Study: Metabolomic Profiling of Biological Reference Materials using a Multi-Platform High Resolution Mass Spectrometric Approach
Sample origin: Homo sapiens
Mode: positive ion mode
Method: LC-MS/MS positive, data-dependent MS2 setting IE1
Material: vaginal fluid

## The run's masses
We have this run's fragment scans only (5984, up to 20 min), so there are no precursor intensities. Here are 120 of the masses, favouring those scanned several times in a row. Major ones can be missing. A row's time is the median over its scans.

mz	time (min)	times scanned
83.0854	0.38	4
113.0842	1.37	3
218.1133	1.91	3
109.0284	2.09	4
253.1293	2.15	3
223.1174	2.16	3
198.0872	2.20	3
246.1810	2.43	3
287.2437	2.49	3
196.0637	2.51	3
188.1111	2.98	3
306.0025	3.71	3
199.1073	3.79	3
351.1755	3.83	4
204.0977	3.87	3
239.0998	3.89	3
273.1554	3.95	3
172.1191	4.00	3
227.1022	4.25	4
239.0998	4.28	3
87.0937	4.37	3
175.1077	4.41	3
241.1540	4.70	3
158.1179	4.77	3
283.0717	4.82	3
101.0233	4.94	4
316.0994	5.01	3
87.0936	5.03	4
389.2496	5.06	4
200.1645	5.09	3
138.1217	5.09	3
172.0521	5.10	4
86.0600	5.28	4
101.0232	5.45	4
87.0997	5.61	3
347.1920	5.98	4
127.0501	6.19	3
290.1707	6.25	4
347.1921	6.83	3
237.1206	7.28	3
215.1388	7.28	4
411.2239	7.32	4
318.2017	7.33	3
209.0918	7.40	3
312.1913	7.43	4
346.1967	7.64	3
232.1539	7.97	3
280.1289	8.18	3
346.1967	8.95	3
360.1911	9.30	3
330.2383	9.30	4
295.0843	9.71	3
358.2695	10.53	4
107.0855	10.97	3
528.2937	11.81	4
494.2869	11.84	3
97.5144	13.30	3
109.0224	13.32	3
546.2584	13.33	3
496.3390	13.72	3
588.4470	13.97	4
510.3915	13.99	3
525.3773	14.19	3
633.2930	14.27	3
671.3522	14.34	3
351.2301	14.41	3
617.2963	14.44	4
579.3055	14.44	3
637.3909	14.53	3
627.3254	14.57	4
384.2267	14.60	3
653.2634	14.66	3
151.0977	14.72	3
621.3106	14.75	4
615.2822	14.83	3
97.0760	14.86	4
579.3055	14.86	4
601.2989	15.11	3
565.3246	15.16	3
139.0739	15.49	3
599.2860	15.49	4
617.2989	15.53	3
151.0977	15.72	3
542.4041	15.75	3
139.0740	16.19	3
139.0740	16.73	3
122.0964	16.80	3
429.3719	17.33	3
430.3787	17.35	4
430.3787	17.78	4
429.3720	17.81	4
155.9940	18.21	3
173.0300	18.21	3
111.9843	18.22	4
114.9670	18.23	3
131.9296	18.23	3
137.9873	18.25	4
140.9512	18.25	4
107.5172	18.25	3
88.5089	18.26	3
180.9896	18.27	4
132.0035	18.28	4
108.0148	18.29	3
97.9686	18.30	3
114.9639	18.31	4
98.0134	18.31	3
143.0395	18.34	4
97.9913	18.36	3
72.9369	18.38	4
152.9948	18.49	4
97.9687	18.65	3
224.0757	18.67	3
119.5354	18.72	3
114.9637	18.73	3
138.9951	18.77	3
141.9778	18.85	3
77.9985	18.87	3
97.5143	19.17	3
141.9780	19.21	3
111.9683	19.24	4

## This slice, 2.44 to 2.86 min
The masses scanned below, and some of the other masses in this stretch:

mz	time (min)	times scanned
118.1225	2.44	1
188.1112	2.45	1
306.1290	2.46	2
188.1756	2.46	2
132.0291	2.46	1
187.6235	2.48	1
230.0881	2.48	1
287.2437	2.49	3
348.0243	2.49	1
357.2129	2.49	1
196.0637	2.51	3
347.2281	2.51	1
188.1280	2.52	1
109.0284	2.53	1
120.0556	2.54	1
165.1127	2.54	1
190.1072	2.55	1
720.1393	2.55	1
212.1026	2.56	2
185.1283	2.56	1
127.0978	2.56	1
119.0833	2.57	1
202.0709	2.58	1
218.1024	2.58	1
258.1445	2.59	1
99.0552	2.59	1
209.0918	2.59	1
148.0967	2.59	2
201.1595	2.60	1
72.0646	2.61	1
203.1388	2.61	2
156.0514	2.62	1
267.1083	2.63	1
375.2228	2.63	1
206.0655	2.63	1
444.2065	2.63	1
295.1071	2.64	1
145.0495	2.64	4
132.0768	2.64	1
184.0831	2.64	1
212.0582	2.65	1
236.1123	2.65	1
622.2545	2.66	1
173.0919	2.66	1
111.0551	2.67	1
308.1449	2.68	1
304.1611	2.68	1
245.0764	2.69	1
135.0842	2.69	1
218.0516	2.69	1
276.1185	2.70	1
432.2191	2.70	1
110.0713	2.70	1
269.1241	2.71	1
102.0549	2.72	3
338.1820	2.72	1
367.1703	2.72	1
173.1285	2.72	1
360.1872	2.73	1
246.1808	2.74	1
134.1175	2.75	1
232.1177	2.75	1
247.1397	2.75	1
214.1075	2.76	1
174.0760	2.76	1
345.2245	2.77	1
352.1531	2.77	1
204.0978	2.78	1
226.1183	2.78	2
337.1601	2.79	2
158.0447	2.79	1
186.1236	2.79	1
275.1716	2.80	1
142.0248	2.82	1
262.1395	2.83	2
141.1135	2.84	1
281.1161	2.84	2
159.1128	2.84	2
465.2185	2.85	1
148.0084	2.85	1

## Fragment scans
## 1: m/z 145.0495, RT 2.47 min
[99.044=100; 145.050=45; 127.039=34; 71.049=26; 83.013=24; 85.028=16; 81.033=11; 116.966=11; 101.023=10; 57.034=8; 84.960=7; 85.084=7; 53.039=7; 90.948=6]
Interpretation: Composition C6H9O4+; not identified further.
Fragment ions: 53.039 C4H5+ (loss of C2H4O4); 57.034 C3H5O+ (loss of C3H4O3); 71.049 C4H7O+ (loss of C2H2O3); 81.033 C5H5O+ (loss of CH2O2 + H2O); 83.013 C4H3O2+ (loss of C2H6O2); 85.028 C4H5O2+ (loss of C2H4O2); 99.044 C5H7O2+ (loss of CH2O2); 101.023 C4H5O3+ (loss of C2H4O); 127.039 C6H7O3+ (loss of H2O); 145.050 C6H9O4+ precursor

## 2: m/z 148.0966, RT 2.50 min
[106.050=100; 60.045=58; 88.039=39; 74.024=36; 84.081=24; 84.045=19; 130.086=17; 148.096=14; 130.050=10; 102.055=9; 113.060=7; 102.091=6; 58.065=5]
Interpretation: Composition C6H14NO3+; not identified further. Likely class: Carboxylic acids and derivatives.
Fragment ions: 58.065 C3H8N+ (loss of C3H6O3); 60.045 C2H6NO+ (loss of C4H8O2); 74.024 C2H4NO2+ (loss of C4H10O); 84.045 C4H6NO+; 84.081 C5H10N+ (loss of CH2O2 + H2O); 88.039 C3H6NO2+ (loss of C3H8O); 102.055 C4H8NO2+ (loss of C2H6O); 102.091 C5H12NO+ (loss of CH2O2); 106.050 C3H8NO3+ (loss of C3H6); 113.060 C6H9O2+ (loss of H2O + NH3); 130.086 C6H12NO2+ (loss of H2O); 148.096 C6H14NO3+ precursor

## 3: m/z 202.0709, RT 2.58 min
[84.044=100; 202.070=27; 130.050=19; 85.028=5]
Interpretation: Composition C8H12NO5+; not identified further. This ion alone may not settle the call.
Fragment ions: 84.044 C4H6NO+ (loss of C4H6O4); 85.028 C4H5O2+ (loss of C4H7NO3); 130.050 C5H8NO3+ (loss of C3H4O2); 202.070 C8H12NO5+ precursor

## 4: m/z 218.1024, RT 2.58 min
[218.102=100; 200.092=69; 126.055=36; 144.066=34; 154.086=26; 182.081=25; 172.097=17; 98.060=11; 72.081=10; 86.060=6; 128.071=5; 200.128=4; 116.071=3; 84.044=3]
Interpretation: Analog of Muramic acid (CC(OC1C(N)C(O)OC(CO)C1O)C(=O)O); mass difference -34.0055, -H2O2. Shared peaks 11, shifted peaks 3. So [M+H]+ of C9H15NO5. Treat the relationship as a lead only.
Fragment ions: 84.044 C4H6NO+ (loss of C5H10O4); 86.060 C4H8NO+ (loss of C5H8O4); 98.060 C5H8NO+ (loss of C4H8O4); 116.071 C5H10NO2+ (loss of C4H6O3); 126.055 C6H8NO2+ (loss of C3H8O3); 144.066 C6H10NO3+ (loss of C3H6O2); 154.086 C8H12NO2+ (loss of CH2O2 + H2O); 182.081 C9H12NO3+ (loss of 2 H2O); 200.092 C9H14NO4+ (loss of H2O); 218.102 C9H16NO5+ precursor

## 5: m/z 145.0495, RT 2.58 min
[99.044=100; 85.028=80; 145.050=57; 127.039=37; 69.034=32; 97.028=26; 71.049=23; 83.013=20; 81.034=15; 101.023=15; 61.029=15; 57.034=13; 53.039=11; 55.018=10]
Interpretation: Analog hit: Monomethyl glutaric acid | COC(=O)CCCC(=O)O | [M+H-H2O]+ | delta +15.9949 | +O. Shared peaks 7, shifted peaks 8. That gives C6H9O4+. Reads as an extra oxygen (hydroxylated or oxidized form). The scaffold is a hypothesis.
Fragment ions: 53.039 C4H5+ (loss of C2H4O4); 55.018 C3H3O+ (loss of C3H6O3); 57.034 C3H5O+ (loss of C3H4O3); 61.029 C2H5O2+ (loss of C4H4O2); 69.034 C4H5O+ (loss of C2H4O3); 71.049 C4H7O+ (loss of C2H2O3); 81.034 C5H5O+ (loss of CH2O2 + H2O); 85.028 C4H5O2+ (loss of C2H4O2); 97.028 C5H5O2+ (loss of CH4O2); 99.044 C5H7O2+ (loss of CH2O2); 101.023 C4H5O3+ (loss of C2H4O); 127.039 C6H7O3+ (loss of H2O); 145.050 C6H9O4+ precursor

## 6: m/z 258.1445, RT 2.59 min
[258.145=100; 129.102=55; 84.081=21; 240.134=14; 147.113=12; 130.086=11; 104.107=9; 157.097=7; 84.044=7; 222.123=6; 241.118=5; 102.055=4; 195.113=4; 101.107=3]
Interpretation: Composition C11H20N3O4+; not identified further. Likely class: Carboxylic acids and derivatives.
Fragment ions: 84.044 C4H6NO+ (loss of C7H14N2O3); 84.081 C5H10N+ (loss of C6H10N2O4); 101.107 C5H13N2+ (loss of C6H7NO4); 102.055 C4H8NO2+ (loss of C7H12N2O2); 104.107 C5H14NO+ (loss of C6H6N2O3); 129.102 C6H13N2O+ (loss of C5H7NO3); 130.086 C6H12NO2+ (loss of C5H8N2O2); 147.113 C6H15N2O2+ (loss of C5H5NO2); 157.097 C7H13N2O2+ (loss of C4H7NO2); 195.113 C10H15N2O2+ (loss of CH5NO2); 222.123 C11H16N3O2+ (loss of 2 H2O); 240.134 C11H18N3O3+ (loss of H2O); 241.118 C11H17N2O4+ (loss of NH3); 258.145 C11H20N3O4+ precursor

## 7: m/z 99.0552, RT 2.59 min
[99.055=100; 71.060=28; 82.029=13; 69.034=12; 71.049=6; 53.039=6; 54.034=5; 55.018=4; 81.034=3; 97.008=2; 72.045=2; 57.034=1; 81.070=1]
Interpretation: Composition C4H7N2O+; not identified further.
Fragment ions: 54.034 C3H4N+ (loss of CH3NO); 55.018 C3H3O+ (loss of CH4N2); 57.034 C3H5O+ (loss of CH2N2); 71.060 C3H7N2+ (loss of CO); 72.045 C3H6NO+ (loss of HCN); 82.029 C4H4NO+ (loss of NH3); 99.055 C4H7N2O+ precursor

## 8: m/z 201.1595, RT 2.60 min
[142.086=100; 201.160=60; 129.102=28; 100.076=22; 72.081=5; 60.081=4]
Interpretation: Composition C10H21N2O2+; not identified further.
Fragment ions: 60.081 C3H10N+ (loss of C7H11NO2); 72.081 C4H10N+ (loss of C6H11NO2); 100.076 C5H10NO+ (loss of C5H11NO); 129.102 C6H13N2O+ (loss of C4H8O); 142.086 C7H12NO2+ (loss of C3H9N); 201.160 C10H21N2O2+ precursor
Structure candidates for C10H21N2O2 [M]+, most likely first: CC(=O)CC(C[N+](C)(C)C)NC(C)=O (in silico) 0.14; CC(=O)NC(=O)CCCC[N+](C)(C)C (in silico) 0.05; not listed 0.81

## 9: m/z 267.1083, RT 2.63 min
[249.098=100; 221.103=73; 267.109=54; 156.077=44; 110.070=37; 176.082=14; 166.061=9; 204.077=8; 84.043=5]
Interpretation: Composition C11H15N4O4+; not identified further. Likely class: Carboxylic acids and derivatives.
Fragment ions: 156.077 C6H10N3O2+ (loss of C5H5NO2); 166.061 C7H8N3O2+ (loss of C4H7NO2); 176.082 C9H10N3O+ (loss of C2H5NO3); 204.077 C10H10N3O2+ (loss of CH5NO2); 221.103 C10H13N4O2+ (loss of CH2O2); 249.098 C11H13N4O3+ (loss of H2O); 267.109 C11H15N4O4+ precursor
Structure candidates, most likely first: O=C1CCC(C(=O)NC(Cc2cnc[nH]2)C(=O)O)N1 as [M+H]+ 0.06; Glutamylhistidine, NC(CCC(=O)O)C(=O)NC(Cc1c[nH]cn1)C(=O)O as [M+H-H2O]+ 0.06; not listed 0.88

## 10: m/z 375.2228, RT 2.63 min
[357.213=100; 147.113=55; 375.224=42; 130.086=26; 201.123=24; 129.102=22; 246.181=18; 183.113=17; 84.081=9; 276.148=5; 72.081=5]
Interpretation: Likely formula C16H30N4O6 ([M+H]+, ion C16H31N4O6+). Likely class: Polypeptides.
Fragment ions: 72.081 C4H10N+; 84.081 C5H10N+; 129.102 C6H13N2O+; 130.086 C6H12NO2+; 147.113 C6H15N2O2+; 183.113 C9H15N2O2+ (loss of C7H16N2O4); 201.123 C9H17N2O3+ (loss of C7H14N2O3); 246.181 C11H24N3O3+ (loss of C5H7NO3); 357.213 C16H29N4O5+ (loss of H2O); 375.224 C16H31N4O6+ precursor
Structure candidates for C16H30N4O6 [M+H]+, most likely first: glutamylvalyllysine, CC(C)C(NC(=O)C(N)CCC(=O)O)C(=O)NC(CCCCN)C(=O)O 0.48; not listed 0.52

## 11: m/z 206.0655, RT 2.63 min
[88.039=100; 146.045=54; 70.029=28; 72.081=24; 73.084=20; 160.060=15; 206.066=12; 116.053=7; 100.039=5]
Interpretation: Likely formula C7H11NO6 ([M+H]+, ion C7H12NO6+). Likely class: Carboxylic acids and derivatives.
Fragment ions: 70.029 C3H4NO+ (loss of C4H8O5); 72.081 C4H10N+ (loss of C3H2O6); 88.039 C3H6NO2+ (loss of C4H6O4); 100.039 C4H6NO2+ (loss of C3H6O4); 146.045 C5H8NO4+ (loss of C2H4O2); 160.060 C6H10NO4+ (loss of CH2O2); 206.066 C7H12NO6+ precursor
Structure candidates for C7H11NO6 [M+H]+, most likely first: 3-amino-4-(1-carboxyethoxy)-4-oxobutanoic acid, CC(OC(=O)C(N)CC(=O)O)C(=O)O 0.22; 2-[[(2S)-2-hydroxypropanoyl]amino]butanedioic acid, CC(O)C(=O)NC(CC(=O)O)C(=O)O (in silico) 0.06; not listed 0.72

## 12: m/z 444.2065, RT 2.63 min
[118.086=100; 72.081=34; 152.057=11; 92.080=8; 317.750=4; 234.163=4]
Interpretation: Small ions: 118.086 C5H12NO2+, 72.081 C4H10N+. No confident formula. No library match.

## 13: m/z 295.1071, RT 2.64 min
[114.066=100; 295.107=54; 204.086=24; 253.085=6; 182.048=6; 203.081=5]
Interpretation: Candidate ion formulas, none certain: C9H19N4O5S+ 0.72. The first would be C9H18N4O5S as [M+H]+. Assuming C9H19N4O5S+: assigned product ions: 253.085 C8H17N2O5S+, 204.086 C8H14NO5+, 182.048 C5H12NO4S+, 114.066 C4H8N3O+. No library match.

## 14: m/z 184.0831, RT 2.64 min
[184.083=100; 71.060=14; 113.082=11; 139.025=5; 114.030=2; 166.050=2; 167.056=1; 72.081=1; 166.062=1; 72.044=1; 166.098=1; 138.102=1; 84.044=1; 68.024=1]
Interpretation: Likely formula C6H9N5O2 ([M+H]+, ion C6H10N5O2+).
Fragment ions: 71.060 C3H7N2+ (loss of C3H3N3O2); 72.044 C3H6NO+ (loss of C3H4N4O); 72.081 C4H10N+ (loss of C2N4O2); 84.044 C4H6NO+ (loss of C2H4N4O); 113.082 C4H9N4+ (loss of C2HNO2); 114.030 C3H4N3O2+ (loss of C3H6N2); 139.025 C4H3N4O2+ (loss of C2H7N); 167.056 C6H7N4O2+ (loss of NH3); 184.083 C6H10N5O2+ precursor

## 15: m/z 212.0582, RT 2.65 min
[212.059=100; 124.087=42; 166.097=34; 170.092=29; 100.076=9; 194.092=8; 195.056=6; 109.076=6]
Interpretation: Small ions: 124.087 C6H10N3+, 109.076 C6H9N2+, 100.076 C5H10NO+. No confident formula. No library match.

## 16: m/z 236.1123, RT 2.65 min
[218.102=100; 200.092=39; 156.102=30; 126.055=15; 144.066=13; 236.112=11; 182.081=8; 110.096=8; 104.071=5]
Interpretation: Likely formula C9H17NO6 ([M+H]+, ion C9H18NO6+).
Fragment ions: 104.071 C4H10NO2+ (loss of C5H8O4); 110.096 C7H12N+ (loss of C2H6O6); 126.055 C6H8NO2+; 144.066 C6H10NO3+ (loss of C3H8O3); 156.102 C8H14NO2+ (loss of CH4O4); 182.081 C9H12NO3+ (loss of 3 H2O); 200.092 C9H14NO4+ (loss of 2 H2O); 218.102 C9H16NO5+ (loss of H2O); 236.112 C9H18NO6+ precursor
Structure candidates for C9H17NO6 [M+H]+, most likely first: CCC(=O)NC(C=O)C(O)C(O)C(O)CO 0.16; CCC(=O)NC1C(O)OC(CO)C(O)C1O 0.10; CC(NC(CCCC(=O)O)C(=O)O)C(O)O 0.07; not listed 0.67

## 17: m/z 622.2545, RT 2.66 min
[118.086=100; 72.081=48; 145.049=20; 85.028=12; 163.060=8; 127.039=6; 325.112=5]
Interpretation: Candidate ion formulas, none certain: C23H44NO18+ 0.75; C36H36N3O7+ 0.12. Assuming C23H44NO18+: assigned product ions: 325.112 C12H21O10+, 163.060 C6H11O5+, 145.049 C6H9O4+, 127.039 C6H7O3+, 118.086 C5H12NO2+, 85.028 C4H5O2+, 72.081 C4H10N+. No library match.

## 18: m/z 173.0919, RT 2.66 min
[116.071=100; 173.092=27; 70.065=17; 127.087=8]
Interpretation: [M+H]+ of C7H12N2O3: Glycyl-L-proline, NCC(=O)N1CCCC1C(=O)O, or an isomer much like it. Likely class: Carboxylic acids and derivatives.
Fragment ions: 70.065 C4H8N+ (loss of C3H5NO3); 116.071 C5H10NO2+ (loss of C2H3NO); 127.087 C6H11N2O+ (loss of CH2O2); 173.092 C7H13N2O3+ precursor

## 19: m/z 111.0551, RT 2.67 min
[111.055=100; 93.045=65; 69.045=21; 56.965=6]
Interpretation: Likely formula C5H6N2O ([M+H]+, ion C5H7N2O+). Likely class: Organooxygen compounds.
Fragment ions: 69.045 C3H5N2+ (loss of C2H2O); 93.045 C5H5N2+ (loss of H2O); 111.055 C5H7N2O+ precursor
Structure candidates for C5H6N2O [M+H]+, most likely first: 1-(1H-imidazol-5-yl)ethanone, CC(=O)c1cnc[nH]1 0.16; not listed 0.84

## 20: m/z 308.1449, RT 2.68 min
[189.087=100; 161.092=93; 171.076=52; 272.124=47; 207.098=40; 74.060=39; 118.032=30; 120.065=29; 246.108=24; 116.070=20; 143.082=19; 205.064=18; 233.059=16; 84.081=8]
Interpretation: Likely formula C11H21N3O7 ([M+H]+, ion C11H22N3O7+). Likely class: Polypeptides.
Fragment ions: 74.060 C3H8NO+; 84.081 C5H10N+; 116.070 C5H10NO2+ (loss of C6H12N2O5); 120.065 C4H10NO3+ (loss of C7H12N2O4); 143.082 C6H11N2O2+ (loss of C5H11NO5); 161.092 C6H13N2O3+ (loss of C5H9NO4); 171.076 C7H11N2O3+ (loss of C4H11NO4); 189.087 C7H13N2O4+ (loss of C4H9NO3); 207.098 C7H15N2O5+ (loss of C4H7NO2); 246.108 C9H16N3O5+ (loss of C2H6O2); 272.124 C11H18N3O5+ (loss of 2 H2O)
Structure candidates for C11H21N3O7 [M+H]+, most likely first: Thr-Ser-Thr, CC(O)C(N)C(=O)NC(CO)C(=O)NC(C(=O)O)C(C)O 0.44; not listed 0.56

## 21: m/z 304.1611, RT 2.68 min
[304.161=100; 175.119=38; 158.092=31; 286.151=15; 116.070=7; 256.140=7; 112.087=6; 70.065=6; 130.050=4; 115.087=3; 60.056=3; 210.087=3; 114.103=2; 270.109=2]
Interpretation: Composition C11H22N5O5+; not identified further. Likely class: Carboxylic acids and derivatives.
Fragment ions: 70.065 C4H8N+; 112.087 C5H10N3+ (loss of C6H12N2O5); 114.103 C5H12N3+ (loss of C6H10N2O5); 115.087 C5H11N2O+ (loss of C6H11N3O4); 116.070 C5H10NO2+ (loss of C6H12N4O3); 130.050 C5H8NO3+ (loss of C6H14N4O2); 158.092 C6H12N3O2+ (loss of C5H10N2O3); 175.119 C6H15N4O2+ (loss of C5H7NO3); 210.087 C9H12N3O3+; 256.140 C10H18N5O3+ (loss of CH4O2); 286.151 C11H20N5O4+ (loss of H2O); 304.161 C11H22N5O5+ precursor

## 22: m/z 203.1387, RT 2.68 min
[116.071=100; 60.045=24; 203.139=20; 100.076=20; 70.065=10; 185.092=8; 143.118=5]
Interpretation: Composition C9H19N2O3+; not identified further.
Fragment ions: 60.045 C2H6NO+ (loss of C7H13NO2); 70.065 C4H8N+ (loss of C5H11NO3); 100.076 C5H10NO+ (loss of C4H9NO2); 116.071 C5H10NO2+ (loss of C4H9NO); 143.118 C7H15N2O+ (loss of C2H4O2); 203.139 C9H19N2O3+ precursor

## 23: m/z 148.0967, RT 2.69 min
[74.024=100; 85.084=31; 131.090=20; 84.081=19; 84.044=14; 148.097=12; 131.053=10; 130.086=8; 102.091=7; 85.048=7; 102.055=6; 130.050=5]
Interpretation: Composition C6H14NO3+; not identified further. Likely class: Carboxylic acids and derivatives.
Fragment ions: 74.024 C2H4NO2+ (loss of C4H10O); 84.044 C4H6NO+; 84.081 C5H10N+ (loss of CH2O2 + H2O); 102.055 C4H8NO2+ (loss of C2H6O); 102.091 C5H12NO+ (loss of CH2O2); 130.086 C6H12NO2+ (loss of H2O); 148.097 C6H14NO3+ precursor

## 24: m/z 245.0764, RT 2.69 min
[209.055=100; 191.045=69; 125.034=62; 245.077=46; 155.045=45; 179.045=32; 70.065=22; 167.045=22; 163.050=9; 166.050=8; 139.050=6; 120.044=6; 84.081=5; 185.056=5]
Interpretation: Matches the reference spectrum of Pseudouridine. Formula C9H12N2O6, ion [M+H]+, structure OCC1OC(c2cnc(O)nc2O)C(O)C1O. Belongs to Nucleosides, nucleotides, and analogues > Nucleoside and nucleotide analogues.
Fragment ions: 120.044 C7H6NO+ (loss of C2H7NO5); 125.034 C5H5N2O2+ (loss of C4H8O4); 139.050 C6H7N2O2+ (loss of C3H6O4); 155.045 C6H7N2O3+ (loss of C3H6O3); 163.050 C8H7N2O2+; 166.050 C8H8NO3+ (loss of CH5NO3); 167.045 C7H7N2O3+ (loss of C2H6O3); 179.045 C8H7N2O3+; 191.045 C9H7N2O3+ (loss of 3 H2O); 209.055 C9H9N2O4+ (loss of 2 H2O); 245.077 C9H13N2O6+ precursor

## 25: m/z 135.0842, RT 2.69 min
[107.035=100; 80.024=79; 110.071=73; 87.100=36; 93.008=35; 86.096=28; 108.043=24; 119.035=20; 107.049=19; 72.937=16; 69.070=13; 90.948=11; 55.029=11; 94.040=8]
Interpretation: No confident formula. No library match.

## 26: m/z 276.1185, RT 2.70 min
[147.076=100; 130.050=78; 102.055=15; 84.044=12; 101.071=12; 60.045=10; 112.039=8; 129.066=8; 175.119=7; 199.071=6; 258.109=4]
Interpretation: Composition C10H18N3O6+; not identified further. Likely class: Carboxylic acids and derivatives.
Fragment ions: 60.045 C2H6NO+; 84.044 C4H6NO+ (loss of C6H12N2O5); 101.071 C4H9N2O+ (loss of C6H9NO5); 102.055 C4H8NO2+ (loss of C6H10N2O4); 112.039 C5H6NO2+ (loss of C5H12N2O4); 129.066 C5H9N2O2+ (loss of C5H9NO4); 130.050 C5H8NO3+ (loss of C5H10N2O3); 147.076 C5H11N2O3+ (loss of C5H7NO3); 199.071 C8H11N2O4+ (loss of C2H7NO2); 258.109 C10H16N3O5+ (loss of H2O)

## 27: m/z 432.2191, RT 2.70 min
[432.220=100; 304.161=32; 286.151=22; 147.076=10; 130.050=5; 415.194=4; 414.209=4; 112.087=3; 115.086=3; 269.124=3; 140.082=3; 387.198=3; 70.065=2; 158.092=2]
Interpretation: Likely formula C16H29N7O7 ([M+H]+, ion C16H30N7O7+).
Fragment ions: 70.065 C4H8N+; 112.087 C5H10N3+; 115.086 C5H11N2O+; 130.050 C5H8NO3+; 140.082 C6H10N3O+; 147.076 C5H11N2O3+; 158.092 C6H12N3O2+; 269.124 C11H17N4O4+ (loss of C5H13N3O3); 286.151 C11H20N5O4+ (loss of C5H10N2O3); 304.161 C11H22N5O5+ (loss of C5H8N2O2); 387.198 C15H27N6O6+ (loss of CH3NO); 414.209 C16H28N7O6+ (loss of H2O); 415.194 C16H27N6O7+ (loss of NH3); 432.220 C16H30N7O7+ precursor

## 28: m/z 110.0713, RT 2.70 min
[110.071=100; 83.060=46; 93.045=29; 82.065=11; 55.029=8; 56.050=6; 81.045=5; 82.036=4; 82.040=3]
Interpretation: Composition C5H8N3+; not identified further.
Fragment ions: 55.029 C2H3N2+ (loss of C3H5N); 56.050 C3H6N+ (loss of C2H2N2); 81.045 C4H5N2+ (loss of CH3N); 82.040 C3H4N3+ (loss of C2H4); 83.060 C4H7N2+ (loss of HCN); 93.045 C5H5N2+ (loss of NH3); 110.071 C5H8N3+ precursor

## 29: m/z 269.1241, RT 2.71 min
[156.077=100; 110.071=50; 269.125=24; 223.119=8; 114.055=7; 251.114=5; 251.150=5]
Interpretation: [M+H]+ of N-Acetyl-L-carnosine (C11H16N4O4); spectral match. CC(=O)NCCC(=O)NC(Cc1cnc[nH]1)C(=O)O Regioisomers cannot be ruled out by MS2. Class: Organic acids and derivatives > Peptidomimetics.
Fragment ions: 110.071 C5H8N3+ histidine immonium; 114.055 C5H8NO2+ (*C(=O)CCNC(C)=O); 156.077 C6H10N3O2+ (*NC(Cc1cnc[nH]1)C(=O)O); 223.119 C10H15N4O2+ (loss of CH2O2); 251.114 C11H15N4O3+ (loss of H2O); 269.125 C11H17N4O4+ precursor

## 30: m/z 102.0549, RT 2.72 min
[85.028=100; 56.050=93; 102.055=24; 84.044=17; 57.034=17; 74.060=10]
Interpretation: Composition C4H8NO2+; not identified further.
Fragment ions: 56.050 C3H6N+ (loss of CH2O2); 57.034 C3H5O+ (loss of CH3NO); 74.060 C3H8NO+ (loss of CO); 84.044 C4H6NO+ (loss of H2O); 85.028 C4H5O2+ (loss of NH3); 102.055 C4H8NO2+ precursor

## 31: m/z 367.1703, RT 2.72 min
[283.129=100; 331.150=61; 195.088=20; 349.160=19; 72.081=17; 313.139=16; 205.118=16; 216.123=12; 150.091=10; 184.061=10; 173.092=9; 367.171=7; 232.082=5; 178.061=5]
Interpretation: Likely formula C14H26N2O9 ([M+H]+, ion C14H27N2O9+). Likely class: Carboxylic acids and derivatives.
Fragment ions: 72.081 C4H10N+; 150.091 C9H12NO+; 173.092 C7H13N2O3+ (loss of C7H14O6); 184.061 C8H10NO4+; 205.118 C8H17N2O4+ (loss of C6H10O5); 216.123 C10H18NO4+ (loss of C4H9NO5); 232.082 C9H14NO6+ (loss of C5H13NO3); 283.129 C13H19N2O5+; 313.139 C14H21N2O6+ (loss of 3 H2O); 331.150 C14H23N2O7+ (loss of 2 H2O); 349.160 C14H25N2O8+ (loss of H2O); 367.171 C14H27N2O9+ precursor

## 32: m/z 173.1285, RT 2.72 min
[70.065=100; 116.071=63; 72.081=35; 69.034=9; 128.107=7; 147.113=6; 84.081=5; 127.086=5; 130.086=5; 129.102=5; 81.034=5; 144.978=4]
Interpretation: Composition C8H17N2O2+; not identified further.
Fragment ions: 69.034 C4H5O+ (loss of C4H12N2O); 70.065 C4H8N+ (loss of C4H9NO2); 72.081 C4H10N+ (loss of C4H7NO2); 81.034 C5H5O+; 84.081 C5H10N+ (loss of C3H7NO2); 116.071 C5H10NO2+ (loss of C3H7N); 127.086 C6H11N2O+ (loss of C2H6O); 128.107 C7H14NO+ (loss of CH3NO); 129.102 C6H13N2O+ (loss of C2H4O); 130.086 C6H12NO2+ (loss of C2H5N); 147.113 C6H15N2O2+ (loss of C2H2)

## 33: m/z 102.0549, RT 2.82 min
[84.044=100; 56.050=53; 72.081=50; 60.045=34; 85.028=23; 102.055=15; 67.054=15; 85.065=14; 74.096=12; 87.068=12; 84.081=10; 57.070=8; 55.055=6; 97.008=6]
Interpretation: Composition C4H8NO2+; not identified further. A better scan would help confirm this.
Fragment ions: 56.050 C3H6N+ (loss of CH2O2); 60.045 C2H6NO+ (loss of C2H2O); 84.044 C4H6NO+ (loss of H2O); 85.028 C4H5O2+ (loss of NH3); 102.055 C4H8NO2+ precursor
Structure candidates, most likely first: .gamma.-Amino-.beta.-hydroxybutyric acid, NCC(O)CC(=O)O as [M+H-H2O]+ 0.21; 4-aminooxolan-2-one, NC1COC(=O)C1 as [M+H]+ 0.13; beta-Homoserine, NC(CO)CC(=O)O as [M+H-H2O]+ 0.05; not listed 0.61

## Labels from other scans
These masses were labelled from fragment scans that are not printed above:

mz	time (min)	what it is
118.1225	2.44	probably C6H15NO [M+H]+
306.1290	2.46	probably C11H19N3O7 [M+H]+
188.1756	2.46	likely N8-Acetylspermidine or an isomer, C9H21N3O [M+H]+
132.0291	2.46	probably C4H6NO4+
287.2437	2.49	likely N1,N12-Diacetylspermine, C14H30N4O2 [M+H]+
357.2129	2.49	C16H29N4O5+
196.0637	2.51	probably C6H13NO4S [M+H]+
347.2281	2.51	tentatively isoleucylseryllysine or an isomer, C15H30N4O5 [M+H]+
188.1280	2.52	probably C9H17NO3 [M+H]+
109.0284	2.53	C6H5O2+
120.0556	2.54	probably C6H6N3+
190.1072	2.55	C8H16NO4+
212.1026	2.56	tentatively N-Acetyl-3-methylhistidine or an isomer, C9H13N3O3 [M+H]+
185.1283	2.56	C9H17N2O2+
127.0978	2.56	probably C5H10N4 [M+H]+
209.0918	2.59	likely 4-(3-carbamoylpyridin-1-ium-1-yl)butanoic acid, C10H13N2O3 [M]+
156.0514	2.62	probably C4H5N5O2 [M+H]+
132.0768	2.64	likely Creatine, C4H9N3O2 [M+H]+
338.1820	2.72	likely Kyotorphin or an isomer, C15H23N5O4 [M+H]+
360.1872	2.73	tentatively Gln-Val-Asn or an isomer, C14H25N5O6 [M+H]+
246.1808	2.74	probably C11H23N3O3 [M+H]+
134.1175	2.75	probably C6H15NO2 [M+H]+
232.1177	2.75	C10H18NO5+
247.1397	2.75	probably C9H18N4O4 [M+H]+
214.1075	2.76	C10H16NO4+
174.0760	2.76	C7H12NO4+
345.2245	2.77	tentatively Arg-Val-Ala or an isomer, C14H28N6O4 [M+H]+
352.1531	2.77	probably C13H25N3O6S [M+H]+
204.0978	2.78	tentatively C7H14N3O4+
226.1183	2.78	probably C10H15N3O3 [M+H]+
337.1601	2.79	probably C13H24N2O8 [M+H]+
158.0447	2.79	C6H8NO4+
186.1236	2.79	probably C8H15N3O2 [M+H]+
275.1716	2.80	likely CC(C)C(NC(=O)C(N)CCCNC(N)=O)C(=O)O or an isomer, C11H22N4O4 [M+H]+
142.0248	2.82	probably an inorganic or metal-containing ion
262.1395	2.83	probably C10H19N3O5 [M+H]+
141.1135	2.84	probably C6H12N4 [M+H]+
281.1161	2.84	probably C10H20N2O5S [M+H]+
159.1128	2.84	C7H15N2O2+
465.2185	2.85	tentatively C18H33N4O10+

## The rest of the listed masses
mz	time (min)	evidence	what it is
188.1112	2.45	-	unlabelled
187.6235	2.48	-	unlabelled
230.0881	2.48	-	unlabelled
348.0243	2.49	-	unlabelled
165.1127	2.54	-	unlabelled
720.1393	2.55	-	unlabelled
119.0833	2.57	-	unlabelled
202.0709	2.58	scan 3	probably C8H12NO5+
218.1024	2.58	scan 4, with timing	probably [M+H-H2O]+ of the molecule that gives 236.1123 (C9H17NO6)
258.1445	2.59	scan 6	C11H20N3O4+
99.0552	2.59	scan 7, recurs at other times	C4H7N2O+ (perhaps background, or a peak's tail)
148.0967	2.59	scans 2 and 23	C6H14NO3+
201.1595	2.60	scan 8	C10H21N2O2+
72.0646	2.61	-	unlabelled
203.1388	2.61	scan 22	C9H19N2O3+
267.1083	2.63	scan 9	C11H15N4O4+
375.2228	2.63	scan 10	probably C16H30N4O6 [M+H]+
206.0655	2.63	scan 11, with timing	probably C7H11NO6 [M+H]+, though it may just be [M+Na]+ of the molecule that gives 184.0831 (C6H9N5O2)
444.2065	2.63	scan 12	unlabelled
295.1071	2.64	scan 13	unlabelled
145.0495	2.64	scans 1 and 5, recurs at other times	C6H9O4+ (perhaps background, or a peak's tail)
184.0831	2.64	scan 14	probably C6H9N5O2 [M+H]+
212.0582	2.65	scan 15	unlabelled
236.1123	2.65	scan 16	probably C9H17NO6 [M+H]+
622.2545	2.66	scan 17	unlabelled
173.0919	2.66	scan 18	Glycyl-L-proline or an isomer, C7H12N2O3 [M+H]+
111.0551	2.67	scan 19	probably C5H6N2O [M+H]+
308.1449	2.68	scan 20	probably C11H21N3O7 [M+H]+
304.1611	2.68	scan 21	C11H22N5O5+
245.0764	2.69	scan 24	putatively Pseudouridine, C9H12N2O6 [M+H]+
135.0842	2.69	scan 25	unlabelled
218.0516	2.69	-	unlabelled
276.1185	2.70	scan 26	C10H18N3O6+
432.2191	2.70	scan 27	probably C16H29N7O7 [M+H]+
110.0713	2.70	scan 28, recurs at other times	C5H8N3+ (perhaps background, or a peak's tail)
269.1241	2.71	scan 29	putatively N-Acetyl-L-carnosine, C11H16N4O4 [M+H]+
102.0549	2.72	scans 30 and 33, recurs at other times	C4H8NO2+ (perhaps background, or a peak's tail)
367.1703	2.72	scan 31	probably C14H26N2O9 [M+H]+
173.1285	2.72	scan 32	C8H17N2O2+
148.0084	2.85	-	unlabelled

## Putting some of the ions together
- At 2.65 min, 2 masses probably come from one molecule, C9H17NO6: 236.1123 [M+H]+ and 218.1024 [M+H-H2O]+.